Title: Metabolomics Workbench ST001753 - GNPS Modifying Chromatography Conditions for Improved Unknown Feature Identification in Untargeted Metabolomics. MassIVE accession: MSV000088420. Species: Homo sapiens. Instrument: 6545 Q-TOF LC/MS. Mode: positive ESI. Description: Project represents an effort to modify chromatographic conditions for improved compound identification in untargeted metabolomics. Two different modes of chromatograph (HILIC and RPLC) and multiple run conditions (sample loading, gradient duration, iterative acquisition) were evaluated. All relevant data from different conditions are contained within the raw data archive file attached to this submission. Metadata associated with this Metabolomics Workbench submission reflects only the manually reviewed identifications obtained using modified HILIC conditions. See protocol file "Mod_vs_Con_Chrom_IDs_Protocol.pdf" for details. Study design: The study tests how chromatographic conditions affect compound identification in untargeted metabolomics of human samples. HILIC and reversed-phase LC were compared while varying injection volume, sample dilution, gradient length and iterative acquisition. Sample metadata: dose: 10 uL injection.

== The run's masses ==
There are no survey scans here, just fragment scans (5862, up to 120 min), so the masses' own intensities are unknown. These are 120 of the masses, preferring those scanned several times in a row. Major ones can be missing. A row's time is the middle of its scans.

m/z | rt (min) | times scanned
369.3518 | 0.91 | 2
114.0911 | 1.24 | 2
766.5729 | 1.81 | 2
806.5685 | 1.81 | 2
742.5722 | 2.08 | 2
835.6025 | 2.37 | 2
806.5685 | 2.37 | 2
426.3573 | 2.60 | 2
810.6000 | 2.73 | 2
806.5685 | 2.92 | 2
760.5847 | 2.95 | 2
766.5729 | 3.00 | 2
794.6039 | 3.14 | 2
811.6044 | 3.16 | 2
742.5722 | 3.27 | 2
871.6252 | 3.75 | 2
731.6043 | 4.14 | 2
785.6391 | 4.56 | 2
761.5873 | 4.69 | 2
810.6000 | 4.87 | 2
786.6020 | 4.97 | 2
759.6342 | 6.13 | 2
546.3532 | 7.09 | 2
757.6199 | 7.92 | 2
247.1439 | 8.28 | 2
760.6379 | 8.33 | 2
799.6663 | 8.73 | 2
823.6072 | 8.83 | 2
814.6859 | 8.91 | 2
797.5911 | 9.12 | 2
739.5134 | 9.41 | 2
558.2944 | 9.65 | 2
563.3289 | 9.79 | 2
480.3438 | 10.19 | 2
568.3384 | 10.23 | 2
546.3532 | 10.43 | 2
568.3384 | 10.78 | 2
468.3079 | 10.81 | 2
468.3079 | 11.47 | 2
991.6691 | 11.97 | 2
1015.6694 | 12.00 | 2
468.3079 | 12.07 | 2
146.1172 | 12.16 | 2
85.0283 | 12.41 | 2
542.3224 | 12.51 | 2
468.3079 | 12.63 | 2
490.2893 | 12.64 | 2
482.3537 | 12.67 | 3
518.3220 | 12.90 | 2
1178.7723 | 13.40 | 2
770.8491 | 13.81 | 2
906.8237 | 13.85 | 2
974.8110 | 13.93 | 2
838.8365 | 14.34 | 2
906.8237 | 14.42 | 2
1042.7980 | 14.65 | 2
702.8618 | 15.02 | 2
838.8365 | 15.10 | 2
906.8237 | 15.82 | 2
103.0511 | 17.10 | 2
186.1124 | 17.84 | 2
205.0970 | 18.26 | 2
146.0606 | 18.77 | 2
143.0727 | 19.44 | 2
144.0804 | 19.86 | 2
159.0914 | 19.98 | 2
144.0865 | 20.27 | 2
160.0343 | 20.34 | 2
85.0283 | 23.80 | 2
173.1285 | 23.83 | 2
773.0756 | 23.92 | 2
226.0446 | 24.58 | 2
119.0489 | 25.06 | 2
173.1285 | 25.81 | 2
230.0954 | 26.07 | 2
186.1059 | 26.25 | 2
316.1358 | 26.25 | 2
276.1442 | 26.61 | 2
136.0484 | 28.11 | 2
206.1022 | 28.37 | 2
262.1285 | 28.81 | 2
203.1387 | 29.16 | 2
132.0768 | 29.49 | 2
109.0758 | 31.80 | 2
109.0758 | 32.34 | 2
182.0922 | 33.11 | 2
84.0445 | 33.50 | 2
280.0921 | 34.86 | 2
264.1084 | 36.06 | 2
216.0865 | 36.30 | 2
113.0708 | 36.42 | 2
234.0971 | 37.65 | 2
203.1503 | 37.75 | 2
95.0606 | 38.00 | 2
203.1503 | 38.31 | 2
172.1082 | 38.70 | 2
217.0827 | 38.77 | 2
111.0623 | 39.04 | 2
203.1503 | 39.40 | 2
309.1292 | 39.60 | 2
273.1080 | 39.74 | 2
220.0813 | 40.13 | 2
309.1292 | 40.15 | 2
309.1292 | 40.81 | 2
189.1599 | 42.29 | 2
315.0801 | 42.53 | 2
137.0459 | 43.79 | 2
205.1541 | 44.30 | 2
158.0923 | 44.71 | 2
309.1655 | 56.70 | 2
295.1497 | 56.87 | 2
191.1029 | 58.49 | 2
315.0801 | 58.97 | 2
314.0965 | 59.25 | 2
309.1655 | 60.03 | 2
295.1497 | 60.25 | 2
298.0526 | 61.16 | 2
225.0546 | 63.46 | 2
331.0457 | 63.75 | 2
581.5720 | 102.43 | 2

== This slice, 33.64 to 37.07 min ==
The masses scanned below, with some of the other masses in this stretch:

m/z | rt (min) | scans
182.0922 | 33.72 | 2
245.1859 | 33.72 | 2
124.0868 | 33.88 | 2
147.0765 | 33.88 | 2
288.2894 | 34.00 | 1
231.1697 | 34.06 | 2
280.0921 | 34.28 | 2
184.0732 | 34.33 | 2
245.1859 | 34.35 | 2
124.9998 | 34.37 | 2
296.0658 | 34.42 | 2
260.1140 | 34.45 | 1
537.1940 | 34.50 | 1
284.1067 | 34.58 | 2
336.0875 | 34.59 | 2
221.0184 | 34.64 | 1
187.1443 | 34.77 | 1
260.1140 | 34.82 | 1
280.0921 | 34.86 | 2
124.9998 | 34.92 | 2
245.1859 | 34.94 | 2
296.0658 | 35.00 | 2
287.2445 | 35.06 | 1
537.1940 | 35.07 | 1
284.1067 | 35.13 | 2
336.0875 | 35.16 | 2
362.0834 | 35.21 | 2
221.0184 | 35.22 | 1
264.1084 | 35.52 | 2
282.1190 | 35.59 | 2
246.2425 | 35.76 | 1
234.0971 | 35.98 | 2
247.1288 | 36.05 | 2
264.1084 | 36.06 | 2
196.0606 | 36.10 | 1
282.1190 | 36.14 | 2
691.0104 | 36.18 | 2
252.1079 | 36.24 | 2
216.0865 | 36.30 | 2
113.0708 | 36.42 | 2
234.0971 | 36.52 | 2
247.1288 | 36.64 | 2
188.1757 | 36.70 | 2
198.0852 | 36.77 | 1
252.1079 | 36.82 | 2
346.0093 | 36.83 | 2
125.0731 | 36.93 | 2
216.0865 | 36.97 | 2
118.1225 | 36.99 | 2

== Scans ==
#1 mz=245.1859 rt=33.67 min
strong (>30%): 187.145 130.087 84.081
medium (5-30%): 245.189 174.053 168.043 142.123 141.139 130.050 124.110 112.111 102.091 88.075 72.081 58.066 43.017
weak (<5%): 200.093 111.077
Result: Small ions: 141.139 C8H17N2+, 130.087 C6H12NO2+, 130.050 C5H8NO3+, 88.075 C4H10NO+, 84.081 C5H10N+, 72.081 C4H10N+.

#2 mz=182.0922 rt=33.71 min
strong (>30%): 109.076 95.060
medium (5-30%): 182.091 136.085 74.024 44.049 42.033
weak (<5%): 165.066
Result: Likely formula C8H11N3O2 ([M+H]+, ion C8H12N3O2+). Likely class: Carboxylic acids and derivatives.
Assigned peaks:
m/z 182.091 precursor
m/z 165.066 C8H9N2O2+ loss of NH3
m/z 109.076 C6H9N2+ loss of C2H3NO2
m/z 95.060 C5H7N2+ loss of C3H5NO2
m/z 74.024 C2H4NO2+
m/z 44.049 C2H6N+
m/z 42.033 C2H4N+
Chance of each structure for C8H11N3O2 [M+H]+:
0.36 CC1NC(C(=O)O)Cc2[nH]cnc21
0.10 CC1(C(=O)O)Cc2nc[nH]c2CN1
0.04 CC1(C(=O)O)NCCc2[nH]cnc21
0.03 Cn1cnc2c1CC(C(=O)O)NC2
0.47 none of these

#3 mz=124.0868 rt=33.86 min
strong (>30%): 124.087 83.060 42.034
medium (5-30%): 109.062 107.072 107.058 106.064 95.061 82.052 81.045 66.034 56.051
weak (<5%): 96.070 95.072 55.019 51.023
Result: Composition C6H10N3+; not identified further. A better scan would help confirm this.
Assigned peaks:
m/z 124.087 precursor
m/z 83.060 C4H7N2+ loss of C2H3N
m/z 81.045 C4H5N2+ loss of C2H5N
m/z 66.034 C4H4N+ loss of C2H6N2
m/z 51.023 C4H3+ loss of C2H7N3
m/z 42.034 C2H4N+ loss of C4H6N2

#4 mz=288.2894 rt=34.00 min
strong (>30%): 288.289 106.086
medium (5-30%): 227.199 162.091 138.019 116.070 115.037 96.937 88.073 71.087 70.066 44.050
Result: Composition C17H38NO2+; not identified further.

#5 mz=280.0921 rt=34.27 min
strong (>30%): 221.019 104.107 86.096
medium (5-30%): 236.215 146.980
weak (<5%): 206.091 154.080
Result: [M+Na]+ of C8H20NO6P: Glycero-3-phosphocholine, C[N+](C)(C)CCOP(=O)([O-])OCC(O)CO. Likely class: Glycerophospholipids.
Assigned peaks:
m/z 206.091 C6H18NNaO3P+ loss of C2H2O3
m/z 104.107 C5H14NO+ choline
m/z 86.096 C5H12N+
Chance of each structure for C8H20NO6P [M+Na]+:
0.96 Glycero-3-phosphocholine, C[N+](C)(C)CCOP(=O)([O-])OCC(O)CO
0.04 none of these

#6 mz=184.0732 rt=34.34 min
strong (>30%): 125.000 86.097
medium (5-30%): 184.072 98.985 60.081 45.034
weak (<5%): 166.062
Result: Composition C5H15NO4P+; not identified further.
Assigned peaks:
m/z 184.072 precursor
m/z 166.062 C5H13NO3P+ loss of H2O
m/z 125.000 C2H6O4P+ loss of C3H9N
m/z 98.985 H4O4P+ loss of C5H11N
m/z 86.097 C5H12N+ loss of H3PO4
m/z 60.081 C3H10N+
m/z 45.034 C2H5O+
Chance of each structure for C5H14NO4P [M]+:
0.48 Phosphocholine, C[N+](C)(C)CCOP(=O)([O-])O
0.52 none of these

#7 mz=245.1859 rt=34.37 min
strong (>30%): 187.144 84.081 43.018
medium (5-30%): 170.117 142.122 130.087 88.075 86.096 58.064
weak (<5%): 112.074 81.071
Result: Likely formula C12H24N2O3 ([M+H]+, ion C12H25N2O3+). Likely class: Carboxylic acids and derivatives.
Assigned peaks:
m/z 187.144 C9H19N2O2+ loss of C3H6O
m/z 170.117 C9H16NO2+ loss of C3H9NO
m/z 142.122 C8H16NO+
m/z 130.087 C6H12NO2+
m/z 86.096 C5H12N+
m/z 84.081 C5H10N+
m/z 43.018 C2H3O+
Chance of each structure for C12H24N2O3 [M+H]+:
0.13 CC(=O)CC(C)(C)NCCCCC(N)C(=O)O (in silico)
0.87 none of these

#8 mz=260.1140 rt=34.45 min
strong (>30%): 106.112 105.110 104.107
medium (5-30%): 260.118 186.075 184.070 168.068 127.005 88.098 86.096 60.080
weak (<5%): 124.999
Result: Small ions: 104.107 C5H14NO+, 86.096 C5H12N+, 60.080 C3H10N+.

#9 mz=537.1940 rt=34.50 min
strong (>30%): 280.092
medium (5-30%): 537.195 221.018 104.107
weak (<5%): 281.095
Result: Composition C16H40N2NaO12P2+; not identified further. Likely class: Glycerophospholipids.
Assigned peaks:
m/z 537.195 precursor
m/z 280.092 C8H20NNaO6P+
m/z 104.107 C5H14NO+

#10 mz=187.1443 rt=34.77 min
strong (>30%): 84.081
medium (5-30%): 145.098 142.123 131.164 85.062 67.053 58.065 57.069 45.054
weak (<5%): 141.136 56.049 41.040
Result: Ion formula probably C9H19N2O2+. The call may need more than this one scan.
Assigned peaks:
m/z 142.123 C8H16NO+ loss of CH3NO
m/z 84.081 C5H10N+
m/z 67.053 C5H7+
m/z 58.065 C3H8N+
m/z 57.069 C4H9+
m/z 56.049 C3H6N+

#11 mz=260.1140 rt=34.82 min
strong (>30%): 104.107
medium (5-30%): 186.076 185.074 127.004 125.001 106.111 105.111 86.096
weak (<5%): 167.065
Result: Small ions: 104.107 C5H14NO+, 86.096 C5H12N+. Candidate ion formulas, none certain: C12H22NOS2+ 0.08.

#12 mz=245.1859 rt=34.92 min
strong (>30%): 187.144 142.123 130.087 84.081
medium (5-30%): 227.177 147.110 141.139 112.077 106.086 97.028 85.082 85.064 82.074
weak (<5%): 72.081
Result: Likely formula C12H24N2O3 ([M+H]+, ion C12H25N2O3+). Likely class: Carboxylic acids and derivatives.
Assigned peaks:
m/z 187.144 C9H19N2O2+ loss of C3H6O
m/z 142.123 C8H16NO+
m/z 141.139 C8H17N2+
m/z 106.086 C4H12NO2+
m/z 97.028 C5H5O2+
m/z 85.064 C5H9O+
m/z 84.081 C5H10N+
m/z 72.081 C4H10N+
Chance of each structure for C12H24N2O3 [M+H]+:
0.13 CC(=O)CC(C)(C)NCCCCC(N)C(=O)O (in silico)
0.87 none of these

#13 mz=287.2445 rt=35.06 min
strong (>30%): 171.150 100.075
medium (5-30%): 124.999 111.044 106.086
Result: Ion formula probably C14H31N4O2+. Likely class: Carboxylic acids and derivatives.
Assigned peaks:
m/z 171.150 C9H19N2O+
m/z 111.044 C6H7O2+
m/z 106.086 C4H12NO2+
m/z 100.075 C5H10NO+
Chance of each structure for C14H30N4O2 [M+H]+:
0.41 N1,N12-Diacetylspermine, CC(=O)NCCCNCCCCNCCCNC(C)=O
0.59 none of these

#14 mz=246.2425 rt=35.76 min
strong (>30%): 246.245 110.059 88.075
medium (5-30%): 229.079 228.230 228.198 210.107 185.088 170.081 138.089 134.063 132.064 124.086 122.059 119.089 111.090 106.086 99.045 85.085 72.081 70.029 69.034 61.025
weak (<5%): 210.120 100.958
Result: Small ions: 106.086 C4H12NO2+, 88.075 C4H10NO+, 72.081 C4H10N+.

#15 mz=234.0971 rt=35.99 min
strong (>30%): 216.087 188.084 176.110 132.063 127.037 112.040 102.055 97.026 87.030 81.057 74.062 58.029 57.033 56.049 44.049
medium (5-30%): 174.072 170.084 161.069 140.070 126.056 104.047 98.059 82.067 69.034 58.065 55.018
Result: Likely formula C9H15NO6 ([M+H]+, ion C9H16NO6+).

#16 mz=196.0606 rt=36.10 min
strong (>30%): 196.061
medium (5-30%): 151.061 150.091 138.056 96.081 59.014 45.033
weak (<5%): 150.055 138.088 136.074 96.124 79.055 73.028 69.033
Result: Ion formula probably C9H10NO4+.
Assigned peaks:
m/z 196.061 precursor
m/z 150.055 C8H8NO2+ loss of CH2O2
m/z 138.056 C7H8NO2+ loss of C2H2O2
m/z 96.081 C6H10N+ loss of C3O4
m/z 79.055 C6H7+
m/z 73.028 C3H5O2+
m/z 69.033 C4H5O+
m/z 45.033 C2H5O+

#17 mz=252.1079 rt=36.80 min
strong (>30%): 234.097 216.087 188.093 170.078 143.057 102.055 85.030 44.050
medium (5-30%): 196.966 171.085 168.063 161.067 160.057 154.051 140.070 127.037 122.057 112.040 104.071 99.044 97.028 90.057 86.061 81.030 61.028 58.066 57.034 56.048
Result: Likely formula C9H17NO7 ([M+H]+, ion C9H18NO7+). Likely class: Carboxylic acids and derivatives.
Assigned peaks:
m/z 234.097 C9H16NO6+ loss of H2O
m/z 216.087 C9H14NO5+ loss of 2 H2O
m/z 140.070 C7H10NO2+
m/z 104.071 C4H10NO2+
m/z 102.055 C4H8NO2+
m/z 99.044 C5H7O2+
m/z 97.028 C5H5O2+
m/z 61.028 C2H5O2+
m/z 58.066 C3H8N+
m/z 57.034 C3H5O+
m/z 56.048 C3H6N+
m/z 44.050 C2H6N+
Chance of each structure for C9H17NO7 [M+H]+:
0.16 N-(1-Deoxy-1-fructosyl)alanine, CC(NCC1(O)OC(CO)C(O)C1O)C(=O)O
0.11 N-(1-deoxy-fructopyranos-1-yl)-alanine betaine, CC(NCC1(O)OCC(O)C(O)C1O)C(=O)O
0.06 CC(NCC(=O)C(O)C(O)C(O)CO)C(=O)O
0.04 CC(NC(C=O)C(O)C(O)C(O)CO)C(=O)O
0.04 CC(NC1(CO)OCC(O)C(O)C1O)C(=O)O
0.59 none of these

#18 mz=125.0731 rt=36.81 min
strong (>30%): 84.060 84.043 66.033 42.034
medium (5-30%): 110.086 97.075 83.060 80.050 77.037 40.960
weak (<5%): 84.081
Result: No confident match or formula.

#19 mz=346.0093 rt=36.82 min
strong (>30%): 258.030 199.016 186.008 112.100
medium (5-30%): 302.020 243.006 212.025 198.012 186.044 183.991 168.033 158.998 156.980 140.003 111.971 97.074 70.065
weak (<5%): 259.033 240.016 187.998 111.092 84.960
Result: Precursor loses CO2 to 302.020. Small ions: 70.065 C4H8N+.

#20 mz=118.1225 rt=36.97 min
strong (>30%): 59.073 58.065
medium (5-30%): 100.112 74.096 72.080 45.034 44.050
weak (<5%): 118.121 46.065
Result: Likely N,N-Diethylethanolamine, CCN(CC)CCO (C6H15NO, [M+H]+). Likely class: Organonitrogen compounds.
Assigned peaks:
m/z 100.112 C6H14N+ loss of H2O
m/z 74.096 C4H12N+ loss of C2H4O
m/z 72.080 C4H10N+ loss of C2H6O
m/z 58.065 C3H8N+ loss of C3H8O
m/z 46.065 C2H8N+ loss of C4H8O
m/z 45.034 C2H5O+ loss of C4H11N
m/z 44.050 C2H6N+ loss of C4H10O
Chance of each structure for C6H15NO [M+H]+:
0.80 N,N-Diethylethanolamine, CCN(CC)CCO
0.20 none of these

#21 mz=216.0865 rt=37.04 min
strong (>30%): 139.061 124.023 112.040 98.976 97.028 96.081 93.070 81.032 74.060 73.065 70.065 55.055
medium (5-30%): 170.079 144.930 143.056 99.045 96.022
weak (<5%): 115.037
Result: Ion formula probably C9H14NO5+.
Assigned peaks:
m/z 124.023 C2H6NO5+ loss of C7H8
m/z 112.040 C5H6NO2+
m/z 97.028 C5H5O2+
m/z 96.081 C6H10N+
m/z 93.070 C7H9+
m/z 81.032 C5H5O+
m/z 74.060 C3H8NO+
m/z 73.065 C4H9O+
m/z 70.065 C4H8N+
m/z 55.055 C4H7+
Chance of each structure for C9H13NO5 [M+H]+:
0.11 Succinyl-L-proline, O=C(O)CCC(=O)N1CCCC1C(=O)O
0.89 none of these

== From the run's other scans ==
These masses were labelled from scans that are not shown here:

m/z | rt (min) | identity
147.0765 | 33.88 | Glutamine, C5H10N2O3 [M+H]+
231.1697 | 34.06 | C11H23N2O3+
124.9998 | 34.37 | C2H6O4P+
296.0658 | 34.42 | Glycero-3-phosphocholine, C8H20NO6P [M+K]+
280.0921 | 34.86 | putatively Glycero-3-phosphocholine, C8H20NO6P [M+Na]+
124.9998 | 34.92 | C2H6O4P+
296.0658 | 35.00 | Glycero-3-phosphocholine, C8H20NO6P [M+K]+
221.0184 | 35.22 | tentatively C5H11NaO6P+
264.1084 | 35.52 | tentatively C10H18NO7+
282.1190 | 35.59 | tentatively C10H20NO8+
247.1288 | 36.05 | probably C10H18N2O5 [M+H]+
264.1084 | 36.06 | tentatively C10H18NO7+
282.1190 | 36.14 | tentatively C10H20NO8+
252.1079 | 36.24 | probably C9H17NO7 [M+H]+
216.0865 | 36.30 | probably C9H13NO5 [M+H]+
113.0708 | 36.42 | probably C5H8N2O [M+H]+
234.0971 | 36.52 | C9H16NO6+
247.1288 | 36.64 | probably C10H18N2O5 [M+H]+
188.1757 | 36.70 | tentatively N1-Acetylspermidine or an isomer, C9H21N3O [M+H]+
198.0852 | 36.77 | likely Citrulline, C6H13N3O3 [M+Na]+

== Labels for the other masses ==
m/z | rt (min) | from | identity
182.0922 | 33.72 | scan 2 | probably C8H11N3O2 [M+H]+
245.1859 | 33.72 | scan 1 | not assigned
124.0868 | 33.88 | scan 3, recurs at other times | probably C6H10N3+ (perhaps background, or a peak's tail)
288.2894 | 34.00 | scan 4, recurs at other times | probably C17H38NO2+ (perhaps background, or a peak's tail)
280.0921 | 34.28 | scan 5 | Glycero-3-phosphocholine, C8H20NO6P [M+Na]+
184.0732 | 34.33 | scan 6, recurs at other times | C5H15NO4P+ (perhaps background, or a peak's tail)
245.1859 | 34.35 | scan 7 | probably C12H24N2O3 [M+H]+
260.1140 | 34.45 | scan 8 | not assigned
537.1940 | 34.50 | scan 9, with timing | probably [2M+Na]+ of the molecule that gives 296.0658 (Glycero-3-phosphocholine)
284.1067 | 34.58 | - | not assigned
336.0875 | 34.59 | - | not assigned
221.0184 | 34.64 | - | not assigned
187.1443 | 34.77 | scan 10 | tentatively C9H19N2O2+
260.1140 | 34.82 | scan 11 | not assigned
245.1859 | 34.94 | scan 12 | probably C12H24N2O3 [M+H]+
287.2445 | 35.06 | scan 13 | tentatively C14H31N4O2+
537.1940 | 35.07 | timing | probably [2M+Na]+ of the molecule that gives 296.0658 (Glycero-3-phosphocholine)
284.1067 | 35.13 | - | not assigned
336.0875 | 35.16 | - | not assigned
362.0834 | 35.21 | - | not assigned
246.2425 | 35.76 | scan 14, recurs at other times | not assigned (perhaps background, or a peak's tail)
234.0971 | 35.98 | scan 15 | probably C9H15NO6 [M+H]+
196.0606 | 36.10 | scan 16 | tentatively C9H10NO4+
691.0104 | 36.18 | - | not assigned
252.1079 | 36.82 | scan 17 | probably C9H17NO7 [M+H]+
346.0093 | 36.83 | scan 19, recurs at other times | not assigned (perhaps background, or a peak's tail)
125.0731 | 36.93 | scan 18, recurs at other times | not assigned (perhaps background, or a peak's tail)
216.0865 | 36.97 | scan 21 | tentatively C9H14NO5+
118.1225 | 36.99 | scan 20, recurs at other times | likely N,N-Diethylethanolamine, C6H15NO [M+H]+, usually a lab contaminant (perhaps background, or a peak's tail)

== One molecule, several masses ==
- At 34.42 min, 2 masses probably come from one molecule, Glycero-3-phosphocholine (C8H20NO6P): 296.0658 [M+K]+ and 537.1940 [2M+Na]+.
- At 35.00 min, 2 masses probably come from one molecule, Glycero-3-phosphocholine (C8H20NO6P): 296.0658 [M+K]+ and 537.1940 [2M+Na]+.